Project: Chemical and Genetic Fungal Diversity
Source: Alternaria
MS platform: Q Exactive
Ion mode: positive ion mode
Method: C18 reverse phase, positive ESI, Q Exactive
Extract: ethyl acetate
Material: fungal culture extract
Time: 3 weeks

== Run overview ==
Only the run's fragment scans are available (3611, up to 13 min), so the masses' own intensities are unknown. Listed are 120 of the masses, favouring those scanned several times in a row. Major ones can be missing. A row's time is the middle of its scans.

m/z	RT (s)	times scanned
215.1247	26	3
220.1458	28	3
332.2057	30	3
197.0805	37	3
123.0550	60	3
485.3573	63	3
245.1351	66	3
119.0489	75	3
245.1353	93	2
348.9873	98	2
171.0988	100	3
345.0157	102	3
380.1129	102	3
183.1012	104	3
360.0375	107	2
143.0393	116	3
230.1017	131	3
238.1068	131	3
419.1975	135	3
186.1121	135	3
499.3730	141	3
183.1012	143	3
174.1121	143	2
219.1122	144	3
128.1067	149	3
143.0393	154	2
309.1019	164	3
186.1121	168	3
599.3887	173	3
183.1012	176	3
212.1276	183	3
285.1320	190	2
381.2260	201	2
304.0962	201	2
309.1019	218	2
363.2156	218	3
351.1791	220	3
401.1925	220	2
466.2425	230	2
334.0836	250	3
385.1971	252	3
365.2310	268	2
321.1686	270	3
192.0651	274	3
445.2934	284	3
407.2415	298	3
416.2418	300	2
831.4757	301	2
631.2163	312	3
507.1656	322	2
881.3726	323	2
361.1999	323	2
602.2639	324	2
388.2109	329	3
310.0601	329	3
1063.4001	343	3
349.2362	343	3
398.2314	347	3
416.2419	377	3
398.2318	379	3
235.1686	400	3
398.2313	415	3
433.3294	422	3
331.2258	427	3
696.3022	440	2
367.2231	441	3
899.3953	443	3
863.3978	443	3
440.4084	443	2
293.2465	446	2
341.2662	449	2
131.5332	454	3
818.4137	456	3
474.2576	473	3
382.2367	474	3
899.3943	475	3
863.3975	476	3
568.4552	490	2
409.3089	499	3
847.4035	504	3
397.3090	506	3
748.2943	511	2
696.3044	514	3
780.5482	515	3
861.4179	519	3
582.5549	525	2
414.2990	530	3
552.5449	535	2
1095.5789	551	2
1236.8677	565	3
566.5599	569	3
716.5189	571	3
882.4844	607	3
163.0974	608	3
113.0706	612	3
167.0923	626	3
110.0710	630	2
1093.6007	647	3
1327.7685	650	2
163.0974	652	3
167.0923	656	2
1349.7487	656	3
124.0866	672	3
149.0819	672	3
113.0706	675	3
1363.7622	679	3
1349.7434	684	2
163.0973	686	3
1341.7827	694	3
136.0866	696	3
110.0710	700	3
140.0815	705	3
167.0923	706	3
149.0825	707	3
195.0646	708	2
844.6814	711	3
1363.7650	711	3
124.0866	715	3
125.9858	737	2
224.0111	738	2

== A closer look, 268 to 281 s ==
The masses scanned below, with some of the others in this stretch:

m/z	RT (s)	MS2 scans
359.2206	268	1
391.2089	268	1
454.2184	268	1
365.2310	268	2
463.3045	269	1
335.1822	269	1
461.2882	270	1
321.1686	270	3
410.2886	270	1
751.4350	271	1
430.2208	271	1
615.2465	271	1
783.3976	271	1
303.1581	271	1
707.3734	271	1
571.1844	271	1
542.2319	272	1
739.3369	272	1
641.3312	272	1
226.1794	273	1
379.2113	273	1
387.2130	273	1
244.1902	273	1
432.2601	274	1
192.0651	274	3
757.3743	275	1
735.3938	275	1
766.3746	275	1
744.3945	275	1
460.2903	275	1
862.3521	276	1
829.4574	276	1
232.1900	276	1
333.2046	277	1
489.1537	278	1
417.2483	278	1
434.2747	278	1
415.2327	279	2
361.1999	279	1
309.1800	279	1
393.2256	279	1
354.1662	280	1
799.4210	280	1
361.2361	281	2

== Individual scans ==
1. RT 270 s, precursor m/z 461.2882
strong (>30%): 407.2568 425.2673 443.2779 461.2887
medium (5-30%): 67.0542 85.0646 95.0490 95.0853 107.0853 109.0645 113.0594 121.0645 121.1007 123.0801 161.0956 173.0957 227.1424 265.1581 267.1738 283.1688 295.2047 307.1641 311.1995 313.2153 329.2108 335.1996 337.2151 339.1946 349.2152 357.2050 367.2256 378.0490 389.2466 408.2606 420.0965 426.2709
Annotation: The ion is C27H41O6+. Estimated probability 0.98.

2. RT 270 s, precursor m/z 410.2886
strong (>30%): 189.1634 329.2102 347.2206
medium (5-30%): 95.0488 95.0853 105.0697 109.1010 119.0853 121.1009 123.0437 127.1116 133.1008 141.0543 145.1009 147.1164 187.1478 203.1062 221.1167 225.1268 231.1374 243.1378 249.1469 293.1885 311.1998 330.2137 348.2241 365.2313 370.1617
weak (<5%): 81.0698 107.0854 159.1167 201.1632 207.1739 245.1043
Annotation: Likely formula C23H36O5 ([M+NH4]+, ion C23H40NO5+). Estimated probability 0.96. Class: Prenol lipids.

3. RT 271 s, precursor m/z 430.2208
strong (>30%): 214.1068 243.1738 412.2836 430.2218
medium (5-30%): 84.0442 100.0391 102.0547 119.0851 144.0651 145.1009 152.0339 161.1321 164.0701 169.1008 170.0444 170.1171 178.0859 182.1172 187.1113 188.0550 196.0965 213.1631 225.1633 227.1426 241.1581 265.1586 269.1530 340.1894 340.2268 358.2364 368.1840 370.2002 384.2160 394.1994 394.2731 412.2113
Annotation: Fragments: 370.2002 C22H28NO4+, 368.1840 C22H26NO4+, 243.1738 C17H23O+, 214.1068 C10H16NO4+. Likely formula C24H31NO6 ([M+H]+, ion C24H32NO6+). Estimated probability 0.95.

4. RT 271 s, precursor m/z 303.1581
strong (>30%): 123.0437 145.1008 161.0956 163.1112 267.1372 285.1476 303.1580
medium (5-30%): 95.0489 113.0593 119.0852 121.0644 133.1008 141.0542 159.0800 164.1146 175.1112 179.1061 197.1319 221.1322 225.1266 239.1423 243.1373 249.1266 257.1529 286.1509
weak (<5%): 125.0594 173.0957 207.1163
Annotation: The ion is C18H23O4+. Estimated probability 1.00.

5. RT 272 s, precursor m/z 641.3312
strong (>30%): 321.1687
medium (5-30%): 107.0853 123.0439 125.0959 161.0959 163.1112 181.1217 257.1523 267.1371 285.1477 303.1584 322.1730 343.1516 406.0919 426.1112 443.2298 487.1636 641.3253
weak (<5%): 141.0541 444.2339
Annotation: Fragment formulas: 321.1687 C18H25O5+, 303.1584 C18H23O4+. The ion is C36H49O10+. Estimated probability 0.93.

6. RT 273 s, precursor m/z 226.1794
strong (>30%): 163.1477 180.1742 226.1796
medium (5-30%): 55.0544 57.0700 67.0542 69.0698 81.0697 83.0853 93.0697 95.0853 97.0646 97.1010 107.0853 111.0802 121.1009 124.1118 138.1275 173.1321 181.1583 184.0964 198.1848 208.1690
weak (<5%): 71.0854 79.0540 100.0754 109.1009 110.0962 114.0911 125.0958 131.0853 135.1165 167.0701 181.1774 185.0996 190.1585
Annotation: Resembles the [M+H-H2O]+ spectrum of FA 13:1;O2 (m/z 227.1642); the precursor differs by +HN -O. That gives C13H24NO2+. The formula is firmer than the structure.

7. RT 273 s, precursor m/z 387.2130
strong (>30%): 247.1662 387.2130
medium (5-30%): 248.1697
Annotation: Likely formula C21H32O5 ([M+Na]+, ion C21H32NaO5+). Estimated probability 0.98.
Chance of each structure for C21H32O5 [M+Na]+: Talarolutin B, CC1CC(=O)C2=C(O1)OC1(C)CCC3C(C)(C)C(O)CC(O)C3(C)C1C2: 22%; Tricycloalternarene 6a, CC(CCC(O)C(C)(C)O)C1=CCC2(C)OC3=C(CC12)C(=O)CCC3O: 11%; Tricycloalternarene E, CC(CO)CCCC(C)C1=CCC2(C)OC3=C(CC12O)C(=O)C(O)CC3: 11%; Tricycloalternarene 6b, CC(CCC(O)C(C)(C)O)C1=CCC2(C)OC3=C(CC12)C(=O)C(O)CC3: 8%; something else: 48%

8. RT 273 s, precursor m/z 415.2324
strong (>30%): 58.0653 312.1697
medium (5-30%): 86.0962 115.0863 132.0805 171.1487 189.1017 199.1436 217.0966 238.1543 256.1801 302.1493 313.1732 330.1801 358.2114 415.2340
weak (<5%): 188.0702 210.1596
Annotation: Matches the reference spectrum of Tentoxin. Formula C22H30N4O4, ion [M+H]+, structure CC(C)CC1NC(=O)C(C)N(C)C(=O)CNC(=O)C(=Cc2ccccc2)N(C)C1=O. A positional isomer or stereoisomer could give the same spectrum.

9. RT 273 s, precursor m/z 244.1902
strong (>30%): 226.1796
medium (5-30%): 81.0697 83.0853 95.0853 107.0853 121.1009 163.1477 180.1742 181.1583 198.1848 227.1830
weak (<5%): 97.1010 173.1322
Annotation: Likely formula C13H25NO3 ([M+H]+, ion C13H26NO3+). Estimated probability 0.98.
Chance of each structure for C13H25NO3 [M+H]+: 13-amino-13-oxotridecanoic acid, NC(=O)CCCCCCCCCCCC(=O)O (in silico): 21%; something else: 79%

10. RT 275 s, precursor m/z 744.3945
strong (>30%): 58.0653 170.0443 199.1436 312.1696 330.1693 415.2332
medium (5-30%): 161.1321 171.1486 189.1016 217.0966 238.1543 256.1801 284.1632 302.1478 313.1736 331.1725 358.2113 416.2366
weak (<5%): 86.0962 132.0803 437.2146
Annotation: By mass alone: 171.1486 C9H19N2O+, 170.0443 C7H8NO4+, 161.1321 C12H17+, 58.0653 C3H8N+. Ranked ion formulas (unconfirmed): C41H54N5O8+, score 0.11.

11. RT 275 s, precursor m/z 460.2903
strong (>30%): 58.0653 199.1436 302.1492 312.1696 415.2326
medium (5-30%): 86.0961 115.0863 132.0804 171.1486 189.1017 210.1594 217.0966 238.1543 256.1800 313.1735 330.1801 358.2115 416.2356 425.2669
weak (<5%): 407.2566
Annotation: Neutral losses: C2H7N to 415.2326. By mass alone: 171.1486 C9H19N2O+, 132.0804 C9H10N+, 115.0863 C5H11N2O+, 86.0961 C5H12N+, 58.0653 C3H8N+. Ranked ion formulas (unconfirmed): C24H38N5O4+, score 0.29.

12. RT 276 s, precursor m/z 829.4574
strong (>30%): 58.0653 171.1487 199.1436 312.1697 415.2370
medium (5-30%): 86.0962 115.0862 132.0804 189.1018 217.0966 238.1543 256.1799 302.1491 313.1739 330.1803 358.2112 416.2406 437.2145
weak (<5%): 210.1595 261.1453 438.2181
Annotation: Elutes with scan 8, and the two masses fit one molecule, C22H30N4O4, as [M+H]+ there and [2M+H]+ here. That would make the ion C44H61N8O8+.

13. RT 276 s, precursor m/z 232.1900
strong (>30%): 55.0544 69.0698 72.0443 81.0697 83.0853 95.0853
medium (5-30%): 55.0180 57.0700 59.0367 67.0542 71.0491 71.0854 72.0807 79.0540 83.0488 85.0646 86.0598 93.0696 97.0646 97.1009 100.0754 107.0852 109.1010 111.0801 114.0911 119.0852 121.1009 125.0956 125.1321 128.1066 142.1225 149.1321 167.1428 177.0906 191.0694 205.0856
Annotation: Likely formula C12H25NO3 ([M+H]+, ion C12H26NO3+). Estimated probability 0.80.

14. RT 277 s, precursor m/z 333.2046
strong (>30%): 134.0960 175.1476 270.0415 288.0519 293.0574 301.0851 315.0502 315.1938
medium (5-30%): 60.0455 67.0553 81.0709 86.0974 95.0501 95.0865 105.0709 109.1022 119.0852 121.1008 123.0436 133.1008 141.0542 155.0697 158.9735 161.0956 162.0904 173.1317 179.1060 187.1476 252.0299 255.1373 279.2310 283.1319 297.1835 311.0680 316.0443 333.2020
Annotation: Neutral losses: H2O to 315.1938, 2 H2O to 297.1835. By mass alone: 173.1317 C13H17+, 134.0960 C9H12N+, 133.1008 C10H13+, 123.0436 C7H7O2+, 121.1008 C9H13+.

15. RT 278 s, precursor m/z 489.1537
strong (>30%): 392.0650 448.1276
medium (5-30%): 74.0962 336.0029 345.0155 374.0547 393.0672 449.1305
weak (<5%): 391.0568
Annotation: By mass alone: 74.0962 C4H12N+.

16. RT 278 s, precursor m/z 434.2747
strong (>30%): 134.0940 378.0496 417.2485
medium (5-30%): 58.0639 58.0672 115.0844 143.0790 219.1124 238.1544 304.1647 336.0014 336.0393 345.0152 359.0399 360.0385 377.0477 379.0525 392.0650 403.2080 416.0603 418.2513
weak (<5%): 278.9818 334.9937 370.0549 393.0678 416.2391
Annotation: Neutral losses: NH3 to 417.2485. Likely formula C22H32N4O4 ([M+NH4]+, ion C22H36N5O4+).

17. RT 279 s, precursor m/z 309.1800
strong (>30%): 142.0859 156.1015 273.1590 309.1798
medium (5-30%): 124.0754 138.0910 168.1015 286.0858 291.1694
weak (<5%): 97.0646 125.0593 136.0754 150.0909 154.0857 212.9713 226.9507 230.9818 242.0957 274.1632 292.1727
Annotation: Fragment formulas: 291.1694 C16H23N2O3+, 273.1590 C16H21N2O2+, 156.1015 C8H14NO2+, 142.0859 C7H12NO2+, 138.0910 C8H12NO+, 124.0754 C7H10NO+. Tentative composition C16H25N2O4+. Estimated probability 0.59.

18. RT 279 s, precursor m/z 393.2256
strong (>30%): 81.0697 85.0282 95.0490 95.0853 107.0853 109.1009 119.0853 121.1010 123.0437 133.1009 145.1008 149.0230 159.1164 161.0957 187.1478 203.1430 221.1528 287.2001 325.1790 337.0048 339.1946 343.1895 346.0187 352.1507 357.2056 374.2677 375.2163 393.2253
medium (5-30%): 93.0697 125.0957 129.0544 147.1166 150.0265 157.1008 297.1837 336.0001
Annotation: Neutral losses: H2O to 375.2163, 2 H2O to 357.2056, 3 H2O to 339.1946. [M+H]+ of C22H32O6; a weak lead is Epoxyphomalin C, C=C1C(O)C(O)C2(CC3C(C)=CCC4C(C)(C(=O)O)CCCC34C)OC2C1O or something close to it. Estimated probability 0.50.
Chance of each structure for C22H32O6 [M+H]+: Epoxyphomalin C, C=C1C(O)C(O)C2(CC3C(C)=CCC4C(C)(C(=O)O)CCCC34C)OC2C1O: 33%; something else: 67%

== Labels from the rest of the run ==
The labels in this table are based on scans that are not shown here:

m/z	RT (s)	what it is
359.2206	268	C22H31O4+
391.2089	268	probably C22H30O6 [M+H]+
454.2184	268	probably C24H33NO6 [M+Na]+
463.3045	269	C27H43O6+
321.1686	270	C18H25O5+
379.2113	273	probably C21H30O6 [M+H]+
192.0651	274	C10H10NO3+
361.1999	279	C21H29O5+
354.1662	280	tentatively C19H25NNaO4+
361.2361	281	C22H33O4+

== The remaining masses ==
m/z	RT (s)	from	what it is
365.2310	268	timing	probably [M+H]+ of the molecule that gives 387.2130 (C21H32O5)
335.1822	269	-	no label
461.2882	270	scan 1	C27H41O6+
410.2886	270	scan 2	probably C23H36O5 [M+NH4]+
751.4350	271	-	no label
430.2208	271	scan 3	probably C24H31NO6 [M+H]+
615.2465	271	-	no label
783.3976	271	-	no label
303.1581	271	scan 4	C18H23O4+
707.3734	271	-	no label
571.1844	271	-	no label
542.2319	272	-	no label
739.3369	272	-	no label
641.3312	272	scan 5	C36H49O10+
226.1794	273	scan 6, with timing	probably [M+H-H2O]+ of the molecule that gives 244.1902 (C13H25NO3)
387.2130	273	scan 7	probably C21H32O5 [M+Na]+
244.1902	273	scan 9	probably C13H25NO3 [M+H]+
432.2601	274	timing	probably [M+NH4]+ of the molecule that gives 415.2327 (putatively Tentoxin or an isomer)
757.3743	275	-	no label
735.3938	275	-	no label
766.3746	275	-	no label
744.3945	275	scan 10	no label
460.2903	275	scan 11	no label
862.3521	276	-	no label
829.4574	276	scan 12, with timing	probably [2M+H]+ of the molecule that gives 415.2327 (putatively Tentoxin or an isomer)
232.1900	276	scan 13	probably C12H25NO3 [M+H]+
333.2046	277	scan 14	no label
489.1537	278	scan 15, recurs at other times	no label (perhaps background, or a peak's tail)
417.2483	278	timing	probably [M+H]+ of the molecule that gives 434.2747 (C22H32N4O4)
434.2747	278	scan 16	probably C22H32N4O4 [M+NH4]+
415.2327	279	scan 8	putatively Tentoxin or an isomer, C22H30N4O4 [M+H]+
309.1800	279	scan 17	tentatively C16H25N2O4+
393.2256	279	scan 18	tentatively Epoxyphomalin C or an isomer, C22H32O6 [M+H]+
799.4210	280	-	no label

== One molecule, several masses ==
- At 273 s, 2 masses probably come from one molecule, C21H32O5: 387.2130 [M+Na]+ and 365.2310 [M+H]+.
- At 273 s, 2 masses probably come from one molecule, C13H25NO3: 244.1902 [M+H]+ and 226.1794 [M+H-H2O]+.
- At 278 s, 2 masses probably come from one molecule, C22H32N4O4: 434.2747 [M+NH4]+ and 417.2483 [M+H]+.
- At 279 s, 3 masses probably come from one molecule, putatively Tentoxin or an isomer (C22H30N4O4): 415.2327 [M+H]+, 432.2601 [M+NH4]+ and 829.4574 [2M+H]+.